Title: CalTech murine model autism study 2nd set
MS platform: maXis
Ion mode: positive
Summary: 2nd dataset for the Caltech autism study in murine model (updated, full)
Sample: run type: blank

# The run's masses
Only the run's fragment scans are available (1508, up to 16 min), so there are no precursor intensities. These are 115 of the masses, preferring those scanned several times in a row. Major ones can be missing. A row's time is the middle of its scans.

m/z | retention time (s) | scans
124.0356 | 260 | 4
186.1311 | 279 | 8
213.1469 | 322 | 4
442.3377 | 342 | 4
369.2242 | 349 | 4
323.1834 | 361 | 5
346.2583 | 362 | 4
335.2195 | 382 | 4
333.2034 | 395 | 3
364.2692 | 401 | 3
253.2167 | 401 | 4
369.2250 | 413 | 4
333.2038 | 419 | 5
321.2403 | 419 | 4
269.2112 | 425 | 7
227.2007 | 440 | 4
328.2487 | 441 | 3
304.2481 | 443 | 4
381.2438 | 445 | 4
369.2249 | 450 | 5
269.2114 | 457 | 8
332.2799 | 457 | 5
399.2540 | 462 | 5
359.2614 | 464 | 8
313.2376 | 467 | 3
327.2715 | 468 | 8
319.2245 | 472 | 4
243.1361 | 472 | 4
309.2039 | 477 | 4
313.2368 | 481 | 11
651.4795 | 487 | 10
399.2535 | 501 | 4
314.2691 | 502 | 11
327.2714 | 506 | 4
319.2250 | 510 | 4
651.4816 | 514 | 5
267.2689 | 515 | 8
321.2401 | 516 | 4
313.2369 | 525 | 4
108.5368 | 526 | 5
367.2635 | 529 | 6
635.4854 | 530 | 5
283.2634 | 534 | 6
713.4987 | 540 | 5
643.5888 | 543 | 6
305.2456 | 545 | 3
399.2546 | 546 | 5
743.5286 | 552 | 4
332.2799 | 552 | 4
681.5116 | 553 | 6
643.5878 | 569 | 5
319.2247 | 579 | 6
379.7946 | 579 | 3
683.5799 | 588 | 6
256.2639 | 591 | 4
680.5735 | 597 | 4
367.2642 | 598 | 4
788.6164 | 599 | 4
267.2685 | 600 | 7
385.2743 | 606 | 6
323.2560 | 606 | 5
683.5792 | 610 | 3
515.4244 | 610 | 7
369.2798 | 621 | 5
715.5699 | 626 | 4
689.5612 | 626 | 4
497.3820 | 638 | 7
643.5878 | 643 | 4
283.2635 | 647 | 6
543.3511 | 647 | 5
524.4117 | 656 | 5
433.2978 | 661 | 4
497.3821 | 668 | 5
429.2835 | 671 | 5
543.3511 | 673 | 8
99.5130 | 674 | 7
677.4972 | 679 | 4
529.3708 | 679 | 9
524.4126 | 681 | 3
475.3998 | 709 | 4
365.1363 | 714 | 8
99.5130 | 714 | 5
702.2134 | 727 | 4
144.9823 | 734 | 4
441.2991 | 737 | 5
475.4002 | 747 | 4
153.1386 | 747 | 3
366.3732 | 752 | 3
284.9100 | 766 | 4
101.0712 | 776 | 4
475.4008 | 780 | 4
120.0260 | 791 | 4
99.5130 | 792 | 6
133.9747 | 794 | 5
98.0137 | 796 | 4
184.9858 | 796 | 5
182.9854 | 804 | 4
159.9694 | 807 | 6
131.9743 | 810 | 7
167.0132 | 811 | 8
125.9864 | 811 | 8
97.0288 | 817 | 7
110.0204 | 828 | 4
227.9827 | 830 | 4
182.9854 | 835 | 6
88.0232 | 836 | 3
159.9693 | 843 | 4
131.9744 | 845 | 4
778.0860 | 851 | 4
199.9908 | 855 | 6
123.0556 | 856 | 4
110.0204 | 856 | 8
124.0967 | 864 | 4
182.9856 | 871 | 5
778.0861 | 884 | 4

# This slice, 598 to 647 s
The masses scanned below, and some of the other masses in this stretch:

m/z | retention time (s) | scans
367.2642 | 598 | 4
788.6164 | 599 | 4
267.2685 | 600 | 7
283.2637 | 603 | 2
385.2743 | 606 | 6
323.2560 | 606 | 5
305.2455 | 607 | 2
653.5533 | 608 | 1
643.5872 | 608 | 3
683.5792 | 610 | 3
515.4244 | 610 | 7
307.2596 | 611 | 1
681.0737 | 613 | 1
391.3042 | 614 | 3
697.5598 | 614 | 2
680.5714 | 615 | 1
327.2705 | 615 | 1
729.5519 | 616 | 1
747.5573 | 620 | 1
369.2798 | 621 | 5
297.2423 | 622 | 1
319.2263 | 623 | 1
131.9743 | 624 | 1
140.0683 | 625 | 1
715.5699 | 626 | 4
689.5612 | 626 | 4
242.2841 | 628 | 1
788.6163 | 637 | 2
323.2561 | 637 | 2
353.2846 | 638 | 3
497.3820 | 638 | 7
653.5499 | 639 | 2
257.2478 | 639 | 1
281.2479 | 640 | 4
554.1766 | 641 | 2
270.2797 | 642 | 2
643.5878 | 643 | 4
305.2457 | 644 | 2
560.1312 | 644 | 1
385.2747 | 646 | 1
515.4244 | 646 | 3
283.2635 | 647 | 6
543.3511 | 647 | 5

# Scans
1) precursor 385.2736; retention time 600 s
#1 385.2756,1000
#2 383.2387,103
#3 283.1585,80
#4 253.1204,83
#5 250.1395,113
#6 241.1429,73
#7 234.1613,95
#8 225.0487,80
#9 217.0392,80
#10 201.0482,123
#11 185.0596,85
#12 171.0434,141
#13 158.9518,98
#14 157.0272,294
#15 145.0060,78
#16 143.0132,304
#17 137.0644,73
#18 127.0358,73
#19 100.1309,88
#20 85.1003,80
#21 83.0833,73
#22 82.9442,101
Tentative composition C25H37O3+.

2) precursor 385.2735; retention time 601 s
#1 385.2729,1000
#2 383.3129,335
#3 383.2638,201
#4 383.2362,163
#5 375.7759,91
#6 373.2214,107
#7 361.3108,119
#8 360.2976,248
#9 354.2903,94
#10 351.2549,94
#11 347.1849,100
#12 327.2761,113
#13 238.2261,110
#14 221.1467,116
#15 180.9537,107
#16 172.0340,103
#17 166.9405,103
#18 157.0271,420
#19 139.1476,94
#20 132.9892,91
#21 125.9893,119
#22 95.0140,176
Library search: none. No formula scored well. Low-mass fragments fit 139.1476 C10H19+, 95.0140 C5H3O2+.

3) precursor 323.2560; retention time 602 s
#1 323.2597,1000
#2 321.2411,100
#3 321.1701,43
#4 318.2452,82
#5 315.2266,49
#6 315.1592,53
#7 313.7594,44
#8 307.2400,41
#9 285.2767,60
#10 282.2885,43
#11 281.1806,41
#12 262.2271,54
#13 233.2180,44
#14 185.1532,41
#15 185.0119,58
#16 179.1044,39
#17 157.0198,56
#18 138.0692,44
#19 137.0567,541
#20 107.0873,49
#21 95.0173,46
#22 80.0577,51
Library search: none. No formula scored well.

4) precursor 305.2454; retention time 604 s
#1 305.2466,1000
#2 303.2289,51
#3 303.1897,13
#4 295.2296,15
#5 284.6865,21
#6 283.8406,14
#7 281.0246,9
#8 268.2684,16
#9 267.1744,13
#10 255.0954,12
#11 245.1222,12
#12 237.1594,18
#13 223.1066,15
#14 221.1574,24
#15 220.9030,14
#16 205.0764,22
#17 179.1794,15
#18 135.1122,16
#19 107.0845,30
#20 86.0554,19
Ion formula C20H33O2+; adduct and structure open. This scan alone may not settle the call.

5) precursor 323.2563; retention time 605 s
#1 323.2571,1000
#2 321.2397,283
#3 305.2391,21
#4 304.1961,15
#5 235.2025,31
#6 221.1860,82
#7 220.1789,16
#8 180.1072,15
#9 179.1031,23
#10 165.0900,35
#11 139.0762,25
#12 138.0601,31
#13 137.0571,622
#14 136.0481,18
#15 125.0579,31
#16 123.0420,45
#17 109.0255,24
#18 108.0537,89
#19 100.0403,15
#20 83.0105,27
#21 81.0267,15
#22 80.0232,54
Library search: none. Tentative formulas, best first: C18H36NaO3+ 0.09. Low-mass fragments fit 80.0232 C3H2N3+.

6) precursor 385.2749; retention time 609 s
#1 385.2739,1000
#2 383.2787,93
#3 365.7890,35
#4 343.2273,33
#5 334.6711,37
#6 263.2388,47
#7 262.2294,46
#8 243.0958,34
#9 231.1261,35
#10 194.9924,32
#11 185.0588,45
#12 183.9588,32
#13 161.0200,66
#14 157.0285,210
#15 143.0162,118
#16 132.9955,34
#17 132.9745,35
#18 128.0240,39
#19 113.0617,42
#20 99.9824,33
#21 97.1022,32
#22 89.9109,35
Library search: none. No formula scored well. Mass differences fit C3H6 to 343.2273. Low-mass fragments fit 97.1022 C7H13+.

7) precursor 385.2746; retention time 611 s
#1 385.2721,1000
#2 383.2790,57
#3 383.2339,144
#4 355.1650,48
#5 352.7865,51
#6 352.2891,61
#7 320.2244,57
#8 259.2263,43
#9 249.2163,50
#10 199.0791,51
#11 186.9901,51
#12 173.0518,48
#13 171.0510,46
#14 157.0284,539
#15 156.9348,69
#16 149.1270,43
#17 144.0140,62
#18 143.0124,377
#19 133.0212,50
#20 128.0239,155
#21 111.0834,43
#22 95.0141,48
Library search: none. No formula scored well. Low-mass fragments fit 95.0141 C5H3O2+.

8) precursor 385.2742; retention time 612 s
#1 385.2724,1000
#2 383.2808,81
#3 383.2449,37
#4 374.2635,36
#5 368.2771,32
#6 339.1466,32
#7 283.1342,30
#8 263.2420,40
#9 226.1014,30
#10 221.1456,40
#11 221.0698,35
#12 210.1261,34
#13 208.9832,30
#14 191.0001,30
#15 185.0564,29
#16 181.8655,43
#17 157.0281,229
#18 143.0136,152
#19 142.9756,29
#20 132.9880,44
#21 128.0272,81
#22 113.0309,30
Tentative composition C25H37O3+.

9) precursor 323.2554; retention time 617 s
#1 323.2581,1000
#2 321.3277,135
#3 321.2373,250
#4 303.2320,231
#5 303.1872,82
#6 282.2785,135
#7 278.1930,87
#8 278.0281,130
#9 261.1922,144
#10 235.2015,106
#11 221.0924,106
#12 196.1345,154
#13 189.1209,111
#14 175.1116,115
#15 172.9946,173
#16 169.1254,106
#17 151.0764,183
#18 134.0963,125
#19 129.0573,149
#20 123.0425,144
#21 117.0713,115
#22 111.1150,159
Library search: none. No formula scored well. Low-mass fragments fit 117.0713 C9H9+.

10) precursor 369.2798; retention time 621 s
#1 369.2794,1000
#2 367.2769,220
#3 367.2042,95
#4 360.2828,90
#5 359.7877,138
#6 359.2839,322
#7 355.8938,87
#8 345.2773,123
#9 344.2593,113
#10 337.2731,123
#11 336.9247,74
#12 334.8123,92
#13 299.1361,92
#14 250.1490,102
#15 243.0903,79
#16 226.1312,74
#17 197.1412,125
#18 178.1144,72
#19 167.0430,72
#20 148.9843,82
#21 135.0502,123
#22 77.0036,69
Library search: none. No formula scored well.

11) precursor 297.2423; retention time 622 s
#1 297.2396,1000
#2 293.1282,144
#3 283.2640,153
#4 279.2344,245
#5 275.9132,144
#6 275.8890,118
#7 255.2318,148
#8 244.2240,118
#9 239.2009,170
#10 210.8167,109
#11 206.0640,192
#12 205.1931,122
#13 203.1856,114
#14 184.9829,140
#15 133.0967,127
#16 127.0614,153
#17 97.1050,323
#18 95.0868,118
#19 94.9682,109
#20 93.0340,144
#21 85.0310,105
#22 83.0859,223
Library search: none. No formula scored well. Mass differences fit C2H2O to 255.2318. Low-mass fragments fit 95.0868 C7H11+, 83.0859 C6H11+.

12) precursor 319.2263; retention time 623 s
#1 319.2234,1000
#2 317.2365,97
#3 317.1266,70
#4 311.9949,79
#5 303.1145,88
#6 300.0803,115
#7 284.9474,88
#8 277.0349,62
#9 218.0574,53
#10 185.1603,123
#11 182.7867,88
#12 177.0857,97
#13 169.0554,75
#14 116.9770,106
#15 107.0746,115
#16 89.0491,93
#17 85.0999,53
Tentative composition C18H32NaO3+. This ion alone may not settle the call.

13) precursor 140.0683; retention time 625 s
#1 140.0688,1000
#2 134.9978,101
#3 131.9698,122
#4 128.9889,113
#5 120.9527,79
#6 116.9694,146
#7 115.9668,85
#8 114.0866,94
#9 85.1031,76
Tentative composition C5H11NNaO2+. This ion alone may not settle the call.

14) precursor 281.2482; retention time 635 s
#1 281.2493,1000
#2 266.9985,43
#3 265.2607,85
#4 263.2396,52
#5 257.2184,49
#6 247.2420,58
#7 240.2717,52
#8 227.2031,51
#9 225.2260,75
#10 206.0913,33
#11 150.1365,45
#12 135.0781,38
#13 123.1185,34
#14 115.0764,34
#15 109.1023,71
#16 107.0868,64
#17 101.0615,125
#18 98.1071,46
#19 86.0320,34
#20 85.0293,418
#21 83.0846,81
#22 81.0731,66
Ion formula C18H33O2+; adduct and structure open.

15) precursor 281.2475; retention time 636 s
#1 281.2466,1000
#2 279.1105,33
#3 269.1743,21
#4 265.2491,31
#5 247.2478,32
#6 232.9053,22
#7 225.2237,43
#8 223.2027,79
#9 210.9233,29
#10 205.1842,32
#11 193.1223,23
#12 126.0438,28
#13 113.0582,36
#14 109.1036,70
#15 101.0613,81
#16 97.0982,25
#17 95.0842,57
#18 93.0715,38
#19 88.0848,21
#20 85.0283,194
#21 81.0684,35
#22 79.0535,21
Ion formula C18H33O2+; adduct and structure open. This scan alone may not settle the call.

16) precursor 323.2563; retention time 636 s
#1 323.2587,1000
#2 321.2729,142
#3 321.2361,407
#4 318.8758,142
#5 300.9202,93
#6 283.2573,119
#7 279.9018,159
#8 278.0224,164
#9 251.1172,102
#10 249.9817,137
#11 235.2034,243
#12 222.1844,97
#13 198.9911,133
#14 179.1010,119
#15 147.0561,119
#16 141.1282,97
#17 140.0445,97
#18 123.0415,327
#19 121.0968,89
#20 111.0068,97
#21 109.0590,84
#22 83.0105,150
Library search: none. No formula scored well. Low-mass fragments fit 121.0968 C4H13N2O2+.

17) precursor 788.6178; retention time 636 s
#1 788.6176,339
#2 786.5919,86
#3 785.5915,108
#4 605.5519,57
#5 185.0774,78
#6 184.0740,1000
Fragments are those of a phosphatidylcholine. Mass fits PC 36:1, C44H86NO8P, as [M+H]+.
Assigned peaks:
184.0740: C5H15NO4P+
605.5519: C39H73O4+
788.6176: C44H87NO8P+ precursor

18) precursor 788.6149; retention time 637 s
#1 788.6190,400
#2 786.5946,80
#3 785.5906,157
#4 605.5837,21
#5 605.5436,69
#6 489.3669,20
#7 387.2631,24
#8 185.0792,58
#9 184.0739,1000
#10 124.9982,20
Fragments are those of a phosphatidylcholine. Mass fits PC 36:1, C44H86NO8P, as [M+H]+. Only the total of carbons and double bonds is known.
Assigned peaks:
184.0739: C5H15NO4P+
788.6190: C44H87NO8P+ precursor

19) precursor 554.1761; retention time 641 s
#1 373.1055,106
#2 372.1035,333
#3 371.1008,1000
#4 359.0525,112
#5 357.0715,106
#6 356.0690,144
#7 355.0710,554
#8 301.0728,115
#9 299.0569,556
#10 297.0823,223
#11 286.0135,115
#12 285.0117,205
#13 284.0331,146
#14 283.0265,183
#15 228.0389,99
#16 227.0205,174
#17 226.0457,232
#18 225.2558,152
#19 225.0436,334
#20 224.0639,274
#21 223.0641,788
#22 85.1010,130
Likely siloxane background ion. Confidence 0.95.

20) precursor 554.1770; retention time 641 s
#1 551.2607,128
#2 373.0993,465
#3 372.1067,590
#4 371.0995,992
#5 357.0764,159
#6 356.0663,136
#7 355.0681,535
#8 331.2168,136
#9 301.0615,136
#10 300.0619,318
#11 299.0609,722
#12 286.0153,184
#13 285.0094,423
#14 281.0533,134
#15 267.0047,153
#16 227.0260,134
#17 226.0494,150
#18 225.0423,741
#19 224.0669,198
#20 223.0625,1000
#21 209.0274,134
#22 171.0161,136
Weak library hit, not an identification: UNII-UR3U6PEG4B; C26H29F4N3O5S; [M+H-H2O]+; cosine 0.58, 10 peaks. No formula scored well.

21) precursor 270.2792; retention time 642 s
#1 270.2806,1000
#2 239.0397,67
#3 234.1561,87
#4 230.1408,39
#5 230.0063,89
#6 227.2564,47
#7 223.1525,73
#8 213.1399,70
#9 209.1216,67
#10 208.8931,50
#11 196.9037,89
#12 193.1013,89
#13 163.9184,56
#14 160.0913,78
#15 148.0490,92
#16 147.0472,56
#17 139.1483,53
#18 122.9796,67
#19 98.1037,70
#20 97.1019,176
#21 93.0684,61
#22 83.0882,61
Tentative composition C17H36NO+.

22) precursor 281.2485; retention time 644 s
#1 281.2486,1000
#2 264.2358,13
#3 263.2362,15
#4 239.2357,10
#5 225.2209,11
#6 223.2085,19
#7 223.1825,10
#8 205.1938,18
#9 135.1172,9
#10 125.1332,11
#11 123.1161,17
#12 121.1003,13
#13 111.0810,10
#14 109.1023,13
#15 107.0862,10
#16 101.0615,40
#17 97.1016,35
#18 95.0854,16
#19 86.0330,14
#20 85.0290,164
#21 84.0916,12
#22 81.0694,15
Ion formula C18H33O2+; adduct and structure open. Confidence 0.99.
Assigned peaks:
81.0694: C6H9+
85.0290: C4H5O2+
95.0854: C7H11+
97.1016: C7H13+
107.0862: C8H11+
109.1023: C8H13+
111.0810: C7H11O+
121.1003: C9H13+
123.1161: C9H15+
125.1332: C9H17+
135.1172: C10H15+
225.2209: C15H29O+ (C3H4O lost)
239.2357: C16H31O+ (C2H2O lost)
263.2362: C18H31O+ (H2O lost)
281.2486: C18H33O2+ precursor

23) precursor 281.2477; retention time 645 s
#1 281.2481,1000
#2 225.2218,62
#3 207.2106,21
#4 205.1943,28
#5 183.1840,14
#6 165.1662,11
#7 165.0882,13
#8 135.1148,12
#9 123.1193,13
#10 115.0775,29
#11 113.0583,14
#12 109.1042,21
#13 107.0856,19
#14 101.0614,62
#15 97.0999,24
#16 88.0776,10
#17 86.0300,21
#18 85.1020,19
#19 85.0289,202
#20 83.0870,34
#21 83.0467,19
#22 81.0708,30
Ion formula C18H33O2+; adduct and structure open. This scan alone may not settle the call. Confidence 0.92.
Assigned peaks:
81.0708: C6H9+
85.0289: C4H5O2+
85.1020: C6H13+
107.0856: C8H11+
205.1943: C15H25+ (C3H8O2 lost)
207.2106: C15H27+ (C3H6O2 lost)
225.2218: C15H29O+ (C3H4O lost)
281.2481: C18H33O2+ precursor

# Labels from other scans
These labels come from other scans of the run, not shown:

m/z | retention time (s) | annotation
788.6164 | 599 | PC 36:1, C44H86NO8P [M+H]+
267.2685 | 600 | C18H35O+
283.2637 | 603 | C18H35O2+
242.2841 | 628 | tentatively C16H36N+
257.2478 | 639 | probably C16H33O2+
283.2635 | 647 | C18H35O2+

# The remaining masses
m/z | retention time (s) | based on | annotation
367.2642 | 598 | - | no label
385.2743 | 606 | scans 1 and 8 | tentatively C25H37O3+
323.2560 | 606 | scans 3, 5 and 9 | no label
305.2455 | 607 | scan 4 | probably C20H33O2+
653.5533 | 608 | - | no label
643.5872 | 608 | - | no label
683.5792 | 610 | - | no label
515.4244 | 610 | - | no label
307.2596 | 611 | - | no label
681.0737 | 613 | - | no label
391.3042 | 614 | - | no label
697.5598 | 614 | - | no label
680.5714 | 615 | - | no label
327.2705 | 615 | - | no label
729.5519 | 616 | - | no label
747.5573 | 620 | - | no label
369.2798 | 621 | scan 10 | no label
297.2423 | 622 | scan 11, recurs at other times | no label (perhaps background, or a peak's tail)
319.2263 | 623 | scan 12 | tentatively C18H32NaO3+
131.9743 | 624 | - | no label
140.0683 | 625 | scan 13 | tentatively C5H11NNaO2+
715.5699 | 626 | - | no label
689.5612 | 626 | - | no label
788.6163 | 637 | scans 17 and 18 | PC 36:1, C44H86NO8P [M+H]+
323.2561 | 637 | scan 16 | no label
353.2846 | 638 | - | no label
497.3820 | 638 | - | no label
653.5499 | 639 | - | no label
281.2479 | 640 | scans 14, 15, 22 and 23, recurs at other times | probably C18H33O2+ (perhaps background, or a peak's tail)
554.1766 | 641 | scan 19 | probably a siloxane background ion
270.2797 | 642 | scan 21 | tentatively C17H36NO+
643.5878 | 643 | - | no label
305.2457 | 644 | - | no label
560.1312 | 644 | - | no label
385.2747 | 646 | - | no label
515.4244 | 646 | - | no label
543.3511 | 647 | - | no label